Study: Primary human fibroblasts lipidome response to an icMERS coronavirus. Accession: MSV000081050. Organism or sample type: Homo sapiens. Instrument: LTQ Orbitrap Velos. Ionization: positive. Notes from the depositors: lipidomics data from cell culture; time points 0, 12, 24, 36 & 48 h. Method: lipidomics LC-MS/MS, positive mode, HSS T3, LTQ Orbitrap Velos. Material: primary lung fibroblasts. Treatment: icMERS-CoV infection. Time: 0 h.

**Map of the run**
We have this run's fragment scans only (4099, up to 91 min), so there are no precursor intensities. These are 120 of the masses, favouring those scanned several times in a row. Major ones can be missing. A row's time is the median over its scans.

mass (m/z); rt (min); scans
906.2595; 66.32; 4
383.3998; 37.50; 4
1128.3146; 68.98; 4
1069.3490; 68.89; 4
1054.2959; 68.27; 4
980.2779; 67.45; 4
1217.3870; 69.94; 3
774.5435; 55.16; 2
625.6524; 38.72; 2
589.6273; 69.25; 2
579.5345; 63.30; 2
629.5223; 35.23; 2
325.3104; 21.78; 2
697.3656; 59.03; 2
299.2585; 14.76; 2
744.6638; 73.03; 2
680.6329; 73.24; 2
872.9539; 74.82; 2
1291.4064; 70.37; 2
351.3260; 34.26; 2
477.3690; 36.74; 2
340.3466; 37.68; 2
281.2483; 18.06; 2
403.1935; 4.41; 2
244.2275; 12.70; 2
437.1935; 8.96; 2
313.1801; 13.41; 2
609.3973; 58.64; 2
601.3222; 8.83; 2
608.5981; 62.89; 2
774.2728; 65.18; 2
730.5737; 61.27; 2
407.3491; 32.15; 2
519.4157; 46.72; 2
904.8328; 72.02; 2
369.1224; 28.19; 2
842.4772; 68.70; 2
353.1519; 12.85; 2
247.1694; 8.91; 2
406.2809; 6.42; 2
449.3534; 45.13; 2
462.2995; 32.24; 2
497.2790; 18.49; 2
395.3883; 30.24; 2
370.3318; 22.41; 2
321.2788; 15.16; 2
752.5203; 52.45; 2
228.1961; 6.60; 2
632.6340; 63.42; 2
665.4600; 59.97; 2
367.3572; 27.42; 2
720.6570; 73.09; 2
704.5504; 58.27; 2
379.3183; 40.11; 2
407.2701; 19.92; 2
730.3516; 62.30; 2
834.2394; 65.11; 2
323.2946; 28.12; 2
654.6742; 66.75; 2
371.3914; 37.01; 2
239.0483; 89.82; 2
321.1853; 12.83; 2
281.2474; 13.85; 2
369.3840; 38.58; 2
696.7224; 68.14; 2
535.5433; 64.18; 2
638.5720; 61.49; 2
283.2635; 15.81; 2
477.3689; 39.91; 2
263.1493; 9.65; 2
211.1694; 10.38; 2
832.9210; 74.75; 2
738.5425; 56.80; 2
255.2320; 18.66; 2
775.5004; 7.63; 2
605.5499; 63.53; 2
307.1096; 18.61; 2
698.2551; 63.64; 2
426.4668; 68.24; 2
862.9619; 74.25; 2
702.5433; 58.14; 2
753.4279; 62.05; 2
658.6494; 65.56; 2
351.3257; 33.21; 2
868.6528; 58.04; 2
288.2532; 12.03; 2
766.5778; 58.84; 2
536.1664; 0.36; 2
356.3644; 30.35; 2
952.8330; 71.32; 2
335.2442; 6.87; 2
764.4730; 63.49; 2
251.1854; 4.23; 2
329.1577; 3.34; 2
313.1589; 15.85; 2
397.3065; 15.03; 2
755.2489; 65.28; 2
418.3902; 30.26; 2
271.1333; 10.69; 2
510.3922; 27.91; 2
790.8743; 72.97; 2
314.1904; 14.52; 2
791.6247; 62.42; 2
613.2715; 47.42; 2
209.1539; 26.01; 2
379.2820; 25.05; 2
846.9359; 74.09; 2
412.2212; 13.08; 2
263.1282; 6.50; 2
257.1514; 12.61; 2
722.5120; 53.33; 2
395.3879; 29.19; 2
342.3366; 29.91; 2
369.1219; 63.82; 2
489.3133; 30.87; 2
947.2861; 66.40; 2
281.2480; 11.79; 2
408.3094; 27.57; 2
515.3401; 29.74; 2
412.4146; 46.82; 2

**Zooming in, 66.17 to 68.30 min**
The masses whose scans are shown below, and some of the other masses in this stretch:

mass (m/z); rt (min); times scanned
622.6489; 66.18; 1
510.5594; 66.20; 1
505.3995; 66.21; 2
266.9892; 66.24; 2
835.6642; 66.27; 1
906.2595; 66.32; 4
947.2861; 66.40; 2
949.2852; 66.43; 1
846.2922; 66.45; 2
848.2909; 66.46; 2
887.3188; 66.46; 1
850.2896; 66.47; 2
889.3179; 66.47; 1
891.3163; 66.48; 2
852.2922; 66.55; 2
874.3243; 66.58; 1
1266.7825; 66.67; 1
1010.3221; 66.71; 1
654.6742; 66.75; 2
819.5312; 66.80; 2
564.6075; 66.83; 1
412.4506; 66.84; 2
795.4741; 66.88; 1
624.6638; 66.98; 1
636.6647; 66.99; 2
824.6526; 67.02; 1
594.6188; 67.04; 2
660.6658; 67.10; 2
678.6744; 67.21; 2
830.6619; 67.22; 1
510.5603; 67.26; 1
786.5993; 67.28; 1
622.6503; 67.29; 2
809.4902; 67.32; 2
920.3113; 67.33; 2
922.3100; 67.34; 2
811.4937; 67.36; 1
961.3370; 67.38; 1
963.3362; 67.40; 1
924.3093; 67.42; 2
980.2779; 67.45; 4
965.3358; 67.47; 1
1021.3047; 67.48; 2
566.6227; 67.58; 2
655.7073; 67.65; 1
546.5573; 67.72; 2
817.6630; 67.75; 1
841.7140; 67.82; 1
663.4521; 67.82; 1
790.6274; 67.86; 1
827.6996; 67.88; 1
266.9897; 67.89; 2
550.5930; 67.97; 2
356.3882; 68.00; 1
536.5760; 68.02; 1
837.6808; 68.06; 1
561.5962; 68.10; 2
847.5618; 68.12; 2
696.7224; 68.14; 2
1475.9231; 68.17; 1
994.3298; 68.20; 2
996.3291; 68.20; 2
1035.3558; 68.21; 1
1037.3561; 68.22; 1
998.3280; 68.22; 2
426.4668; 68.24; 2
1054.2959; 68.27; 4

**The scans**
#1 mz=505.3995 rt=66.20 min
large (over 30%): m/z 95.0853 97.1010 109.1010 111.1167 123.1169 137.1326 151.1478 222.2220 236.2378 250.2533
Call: Low-mass fragments fit 123.1169 C9H15+, 111.1167 C8H15+, 109.1010 C8H13+, 97.1010 C7H13+, 95.0853 C7H11+. Formula candidates: C30H53N2O4+ 0.78. The first would be C30H52N2O4 as [M+H]+. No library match.

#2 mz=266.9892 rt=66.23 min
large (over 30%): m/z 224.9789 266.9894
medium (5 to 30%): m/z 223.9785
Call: Reads as inorganic or metal-containing ion.

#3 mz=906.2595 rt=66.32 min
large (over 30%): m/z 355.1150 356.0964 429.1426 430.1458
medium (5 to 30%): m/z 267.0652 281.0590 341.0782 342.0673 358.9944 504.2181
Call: Reads as siloxane background ion. A better scan would help confirm this.

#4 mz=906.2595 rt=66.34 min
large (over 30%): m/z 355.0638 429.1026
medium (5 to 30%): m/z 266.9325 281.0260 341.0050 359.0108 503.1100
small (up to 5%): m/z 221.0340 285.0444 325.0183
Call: Reads as siloxane background ion. A better scan would help confirm this.

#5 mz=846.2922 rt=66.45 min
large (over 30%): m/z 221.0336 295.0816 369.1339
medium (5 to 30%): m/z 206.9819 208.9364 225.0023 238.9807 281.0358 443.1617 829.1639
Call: Reads as siloxane background ion. A better scan would help confirm this.

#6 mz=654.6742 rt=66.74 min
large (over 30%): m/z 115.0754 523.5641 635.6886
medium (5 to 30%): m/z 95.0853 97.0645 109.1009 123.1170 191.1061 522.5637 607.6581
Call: Low-mass fragments fit 123.1170 C9H15+, 115.0754 C6H11O2+, 109.1009 C8H13+, 95.0853 C7H11+. No formula scored well. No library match.

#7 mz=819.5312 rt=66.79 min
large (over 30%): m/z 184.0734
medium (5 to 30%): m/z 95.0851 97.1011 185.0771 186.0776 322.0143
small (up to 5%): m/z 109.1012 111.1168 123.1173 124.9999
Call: Low-mass fragments fit 97.1011 C7H13+, 95.0851 C7H11+. No formula scored well. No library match.

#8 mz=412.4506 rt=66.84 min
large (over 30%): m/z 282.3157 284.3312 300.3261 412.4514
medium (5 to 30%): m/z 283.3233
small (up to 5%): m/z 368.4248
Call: C27H58NO+; most likely C27H58NO as [M]+. No structure assigned. Class: Organonitrogen compounds.

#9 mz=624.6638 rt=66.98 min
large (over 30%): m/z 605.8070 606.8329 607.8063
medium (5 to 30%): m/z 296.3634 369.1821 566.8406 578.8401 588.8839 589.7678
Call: Reads as inorganic or metal-containing ion.

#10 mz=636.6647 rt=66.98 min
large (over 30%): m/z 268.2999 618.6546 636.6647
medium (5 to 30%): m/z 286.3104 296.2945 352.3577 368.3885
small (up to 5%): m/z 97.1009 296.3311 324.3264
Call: Level 3: related to Cer 42:0;O2, with -O (-15.9949 Da). Ion C42H86NO2+, neutral C42H85NO2. The formula is firmer than the structure.

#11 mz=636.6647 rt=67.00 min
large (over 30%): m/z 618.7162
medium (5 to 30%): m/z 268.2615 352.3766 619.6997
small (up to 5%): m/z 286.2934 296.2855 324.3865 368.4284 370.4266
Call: Ion formula C42H86NO2+; adduct and structure open. A better scan would help confirm this. Some main peaks are unassigned, so the spectrum may be mixed.

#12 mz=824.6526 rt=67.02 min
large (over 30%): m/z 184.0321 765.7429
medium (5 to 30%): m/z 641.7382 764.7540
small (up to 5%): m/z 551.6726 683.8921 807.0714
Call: Best ion formula, uncertain: C48H91NO7P+. Some main peaks are unassigned, so the spectrum may be mixed.

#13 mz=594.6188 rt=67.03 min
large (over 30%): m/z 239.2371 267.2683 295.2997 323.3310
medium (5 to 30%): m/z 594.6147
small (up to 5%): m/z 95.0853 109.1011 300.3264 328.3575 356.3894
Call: Formula only (level 4): C39H79NO2, [M+H]+.

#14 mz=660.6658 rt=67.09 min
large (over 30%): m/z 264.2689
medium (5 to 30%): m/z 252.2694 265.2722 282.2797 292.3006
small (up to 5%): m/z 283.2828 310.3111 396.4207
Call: [M+H-H2O]+ of Cer 18:1;O2/26:0, C44H87NO3 (rule-based lipid annotation). Double-bond positions are not determined.

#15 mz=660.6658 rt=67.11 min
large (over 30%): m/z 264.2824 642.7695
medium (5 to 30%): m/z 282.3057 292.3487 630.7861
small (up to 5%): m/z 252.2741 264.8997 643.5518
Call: Ion formula C44H86NO2+; adduct and structure open. A better scan would help confirm this. Some main peaks are unassigned, so the spectrum may be mixed.

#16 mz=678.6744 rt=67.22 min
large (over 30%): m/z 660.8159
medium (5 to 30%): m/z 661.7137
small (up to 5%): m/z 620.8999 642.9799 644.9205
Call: Reads as inorganic or metal-containing ion.

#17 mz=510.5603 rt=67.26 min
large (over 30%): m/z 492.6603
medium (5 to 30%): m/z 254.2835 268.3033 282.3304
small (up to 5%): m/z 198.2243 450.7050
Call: Ion formula C34H72NO+; adduct and structure open. A better scan would help confirm this.

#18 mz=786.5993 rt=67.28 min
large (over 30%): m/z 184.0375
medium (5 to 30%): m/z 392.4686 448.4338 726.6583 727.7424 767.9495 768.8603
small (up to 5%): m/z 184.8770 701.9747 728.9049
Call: Best ion formula, uncertain: C44H85NO8P+. Class: Glycerophospholipids.

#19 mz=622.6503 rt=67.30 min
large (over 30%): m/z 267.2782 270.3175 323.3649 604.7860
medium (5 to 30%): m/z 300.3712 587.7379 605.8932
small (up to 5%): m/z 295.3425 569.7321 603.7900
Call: Best ion formula, uncertain: C41H84NO2+.

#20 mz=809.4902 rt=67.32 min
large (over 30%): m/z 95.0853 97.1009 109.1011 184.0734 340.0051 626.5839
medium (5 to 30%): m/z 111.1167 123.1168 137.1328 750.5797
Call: Low-mass fragments fit 123.1168 C9H15+, 111.1167 C8H15+, 109.1011 C8H13+, 97.1009 C7H13+, 95.0853 C7H11+. No formula scored well. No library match.

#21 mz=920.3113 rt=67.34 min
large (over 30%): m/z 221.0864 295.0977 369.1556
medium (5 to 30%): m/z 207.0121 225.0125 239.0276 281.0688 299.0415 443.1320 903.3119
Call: Reads as siloxane background ion. A better scan would help confirm this.

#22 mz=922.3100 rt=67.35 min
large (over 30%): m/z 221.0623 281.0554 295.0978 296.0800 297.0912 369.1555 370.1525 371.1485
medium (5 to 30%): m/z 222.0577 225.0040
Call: Reads as siloxane background ion. A better scan would help confirm this.

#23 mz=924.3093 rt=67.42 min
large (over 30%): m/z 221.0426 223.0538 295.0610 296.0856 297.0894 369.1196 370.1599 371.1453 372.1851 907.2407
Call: Reads as siloxane background ion. A better scan would help confirm this.

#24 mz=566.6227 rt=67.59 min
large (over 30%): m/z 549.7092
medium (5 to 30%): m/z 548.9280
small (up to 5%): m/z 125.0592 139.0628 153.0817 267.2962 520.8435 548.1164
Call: Best ion formula, uncertain: C38H80NO+. A better scan would help confirm this. Some main peaks are unassigned, so the spectrum may be mixed.

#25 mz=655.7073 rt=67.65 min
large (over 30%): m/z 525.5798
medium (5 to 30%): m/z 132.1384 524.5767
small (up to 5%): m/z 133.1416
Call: Reads as inorganic or metal-containing ion.

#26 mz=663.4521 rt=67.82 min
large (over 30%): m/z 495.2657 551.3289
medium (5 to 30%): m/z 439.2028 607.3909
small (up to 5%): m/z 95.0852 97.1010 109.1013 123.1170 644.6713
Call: Precursor loses C4H8 to 607.3909. Likely Tris(2,4-di-tert-butylphenyl)phosphate, CC(C)(C)c1ccc(OP(=O)(Oc2ccc(C(C)(C)C)cc2C(C)(C)C)Oc2ccc(C(C)(C)C)cc2C(C)(C)C)c(C(C)(C)C)c1 (C42H63O4P, [M+H]+). Class: Organic phosphoric acids and derivatives.
Candidates for C42H63O4P [M+H]+, with the chance of each: 79% Tris(2,4-di-tert-butylphenyl)phosphate, CC(C)(C)c1ccc(OP(=O)(Oc2ccc(C(C)(C)C)cc2C(C)(C)C)Oc2ccc(C(C)(C)C)cc2C(C)(C)C)c(C(C)(C)C)c1; 4% tris(3,5-ditert-butylphenyl) phosphate, CC(C)(C)c1cc(OP(=O)(Oc2cc(C(C)(C)C)cc(C(C)(C)C)c2)Oc2cc(C(C)(C)C)cc(C(C)(C)C)c2)cc(C(C)(C)C)c1; 17% something else

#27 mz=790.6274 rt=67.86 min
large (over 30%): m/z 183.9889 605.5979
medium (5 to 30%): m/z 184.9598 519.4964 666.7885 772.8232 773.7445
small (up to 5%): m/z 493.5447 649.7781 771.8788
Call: Best ion formula, uncertain: C44H89NO8P+. A better scan would help confirm this.

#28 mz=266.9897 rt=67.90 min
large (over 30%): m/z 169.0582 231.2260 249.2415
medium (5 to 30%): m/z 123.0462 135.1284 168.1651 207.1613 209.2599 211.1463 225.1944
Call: Reads as inorganic or metal-containing ion. A better scan would help confirm this.

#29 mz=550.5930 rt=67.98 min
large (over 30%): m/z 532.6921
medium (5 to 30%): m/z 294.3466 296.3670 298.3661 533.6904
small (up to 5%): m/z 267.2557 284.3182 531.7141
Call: Reads as inorganic or metal-containing ion.

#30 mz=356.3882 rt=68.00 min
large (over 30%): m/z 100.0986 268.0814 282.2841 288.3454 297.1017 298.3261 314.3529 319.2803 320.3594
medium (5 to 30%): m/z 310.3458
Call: Precursor loses C2H6O to 310.3458. Best ion formula, uncertain: C23H50NO+. A better scan would help confirm this. Some main peaks are unassigned, so the spectrum may be mixed.

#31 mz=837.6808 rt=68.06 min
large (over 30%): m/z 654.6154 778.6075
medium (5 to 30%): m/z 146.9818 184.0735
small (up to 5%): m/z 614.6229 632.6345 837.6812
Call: Precursor loses C3H9N to 778.6075. Likely the lipid SM 42:1;O2 (C47H95N2O6P, [M+Na]+).

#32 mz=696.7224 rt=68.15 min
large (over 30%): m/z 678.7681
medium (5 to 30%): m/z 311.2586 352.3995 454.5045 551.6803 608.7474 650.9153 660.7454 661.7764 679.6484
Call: Reads as inorganic or metal-containing ion.

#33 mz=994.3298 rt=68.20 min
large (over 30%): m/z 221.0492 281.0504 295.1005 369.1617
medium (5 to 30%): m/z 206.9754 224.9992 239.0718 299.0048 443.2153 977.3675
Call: Reads as siloxane background ion. A better scan would help confirm this.

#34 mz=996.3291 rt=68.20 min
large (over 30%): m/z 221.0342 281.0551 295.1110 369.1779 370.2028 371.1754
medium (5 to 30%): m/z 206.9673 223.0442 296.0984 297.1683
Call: Reads as siloxane background ion. A better scan would help confirm this.

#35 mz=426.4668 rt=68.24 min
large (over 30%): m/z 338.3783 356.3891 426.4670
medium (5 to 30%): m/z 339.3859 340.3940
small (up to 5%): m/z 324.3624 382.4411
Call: Assigned product ions: 356.3891 C23H50NO+, 340.3940 C23H50N+, 338.3783 C23H48N+. Ion formula C28H60NO+; adduct and structure open. Class: Organonitrogen compounds.

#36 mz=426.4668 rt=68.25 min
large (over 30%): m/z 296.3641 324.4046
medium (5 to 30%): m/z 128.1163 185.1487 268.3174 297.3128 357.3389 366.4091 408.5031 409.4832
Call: Ion formula C28H60NO+; adduct and structure open. A better scan would help confirm this. Some main peaks are unassigned, so the spectrum may be mixed.

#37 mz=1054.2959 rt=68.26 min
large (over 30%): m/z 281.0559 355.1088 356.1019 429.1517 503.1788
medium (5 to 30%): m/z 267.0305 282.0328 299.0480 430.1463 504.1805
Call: Reads as siloxane background ion. A better scan would help confirm this.

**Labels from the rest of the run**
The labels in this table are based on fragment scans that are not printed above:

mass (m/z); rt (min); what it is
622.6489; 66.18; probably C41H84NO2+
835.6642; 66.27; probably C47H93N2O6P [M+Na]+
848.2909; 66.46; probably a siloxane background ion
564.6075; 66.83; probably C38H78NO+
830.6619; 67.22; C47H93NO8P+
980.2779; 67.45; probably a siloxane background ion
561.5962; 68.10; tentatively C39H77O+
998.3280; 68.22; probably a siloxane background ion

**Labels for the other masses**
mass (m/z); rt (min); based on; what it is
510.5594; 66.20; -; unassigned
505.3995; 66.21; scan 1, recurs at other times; unassigned (perhaps background, or a peak's tail)
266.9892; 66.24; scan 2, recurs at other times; probably an inorganic or metal-containing ion (perhaps background, or a peak's tail)
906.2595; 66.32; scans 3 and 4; probably a siloxane background ion
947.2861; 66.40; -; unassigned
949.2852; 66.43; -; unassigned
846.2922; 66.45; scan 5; probably a siloxane background ion
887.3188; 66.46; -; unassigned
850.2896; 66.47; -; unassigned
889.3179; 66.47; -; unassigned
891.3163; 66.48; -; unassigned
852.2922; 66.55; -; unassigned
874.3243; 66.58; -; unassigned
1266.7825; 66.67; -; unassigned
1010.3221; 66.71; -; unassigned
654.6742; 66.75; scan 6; unassigned
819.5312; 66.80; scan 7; unassigned
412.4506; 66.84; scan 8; probably C27H58NO [M]+
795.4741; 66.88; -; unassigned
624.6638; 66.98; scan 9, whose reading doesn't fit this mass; unassigned
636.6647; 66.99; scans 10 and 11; C42H86NO2+
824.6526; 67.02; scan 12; tentatively C48H91NO7P+ (the spectrum may be mixed)
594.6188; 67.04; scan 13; probably C39H79NO2 [M+H]+
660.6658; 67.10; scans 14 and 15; Cer 18:1;O2/26:0, C44H87NO3 [M+H-H2O]+
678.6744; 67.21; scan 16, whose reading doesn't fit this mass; unassigned
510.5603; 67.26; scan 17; probably C34H72NO+
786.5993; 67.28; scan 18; tentatively C44H85NO8P+
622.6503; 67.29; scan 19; tentatively C41H84NO2+
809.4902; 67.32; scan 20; unassigned
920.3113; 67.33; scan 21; probably a siloxane background ion
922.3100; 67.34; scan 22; probably a siloxane background ion
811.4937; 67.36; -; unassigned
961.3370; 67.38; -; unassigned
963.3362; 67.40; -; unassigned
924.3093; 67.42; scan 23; probably a siloxane background ion
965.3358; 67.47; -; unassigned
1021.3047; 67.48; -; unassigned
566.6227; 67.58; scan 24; tentatively C38H80NO+ (the spectrum may be mixed)
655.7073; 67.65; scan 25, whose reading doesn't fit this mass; unassigned
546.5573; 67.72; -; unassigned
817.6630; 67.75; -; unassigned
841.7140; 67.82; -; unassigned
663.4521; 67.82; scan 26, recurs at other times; likely Tris(2,4-di-tert-butylphenyl)phosphate, C42H63O4P [M+H]+, usually a lab contaminant (perhaps background, or a peak's tail)
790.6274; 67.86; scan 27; tentatively C44H89NO8P+
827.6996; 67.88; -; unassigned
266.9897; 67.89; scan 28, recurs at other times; probably an inorganic or metal-containing ion (perhaps background, or a peak's tail)
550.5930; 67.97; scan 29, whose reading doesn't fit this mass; unassigned
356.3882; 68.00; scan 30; tentatively C23H50NO+ (the spectrum may be mixed)
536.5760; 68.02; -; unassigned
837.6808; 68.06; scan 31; likely SM 42:1;O2, C47H95N2O6P [M+Na]+
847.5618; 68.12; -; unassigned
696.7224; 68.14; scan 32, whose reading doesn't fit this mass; unassigned
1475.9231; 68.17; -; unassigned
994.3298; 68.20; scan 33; probably a siloxane background ion
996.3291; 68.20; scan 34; probably a siloxane background ion
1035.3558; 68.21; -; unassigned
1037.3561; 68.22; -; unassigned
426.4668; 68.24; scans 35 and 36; C28H60NO+
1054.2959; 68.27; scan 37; probably a siloxane background ion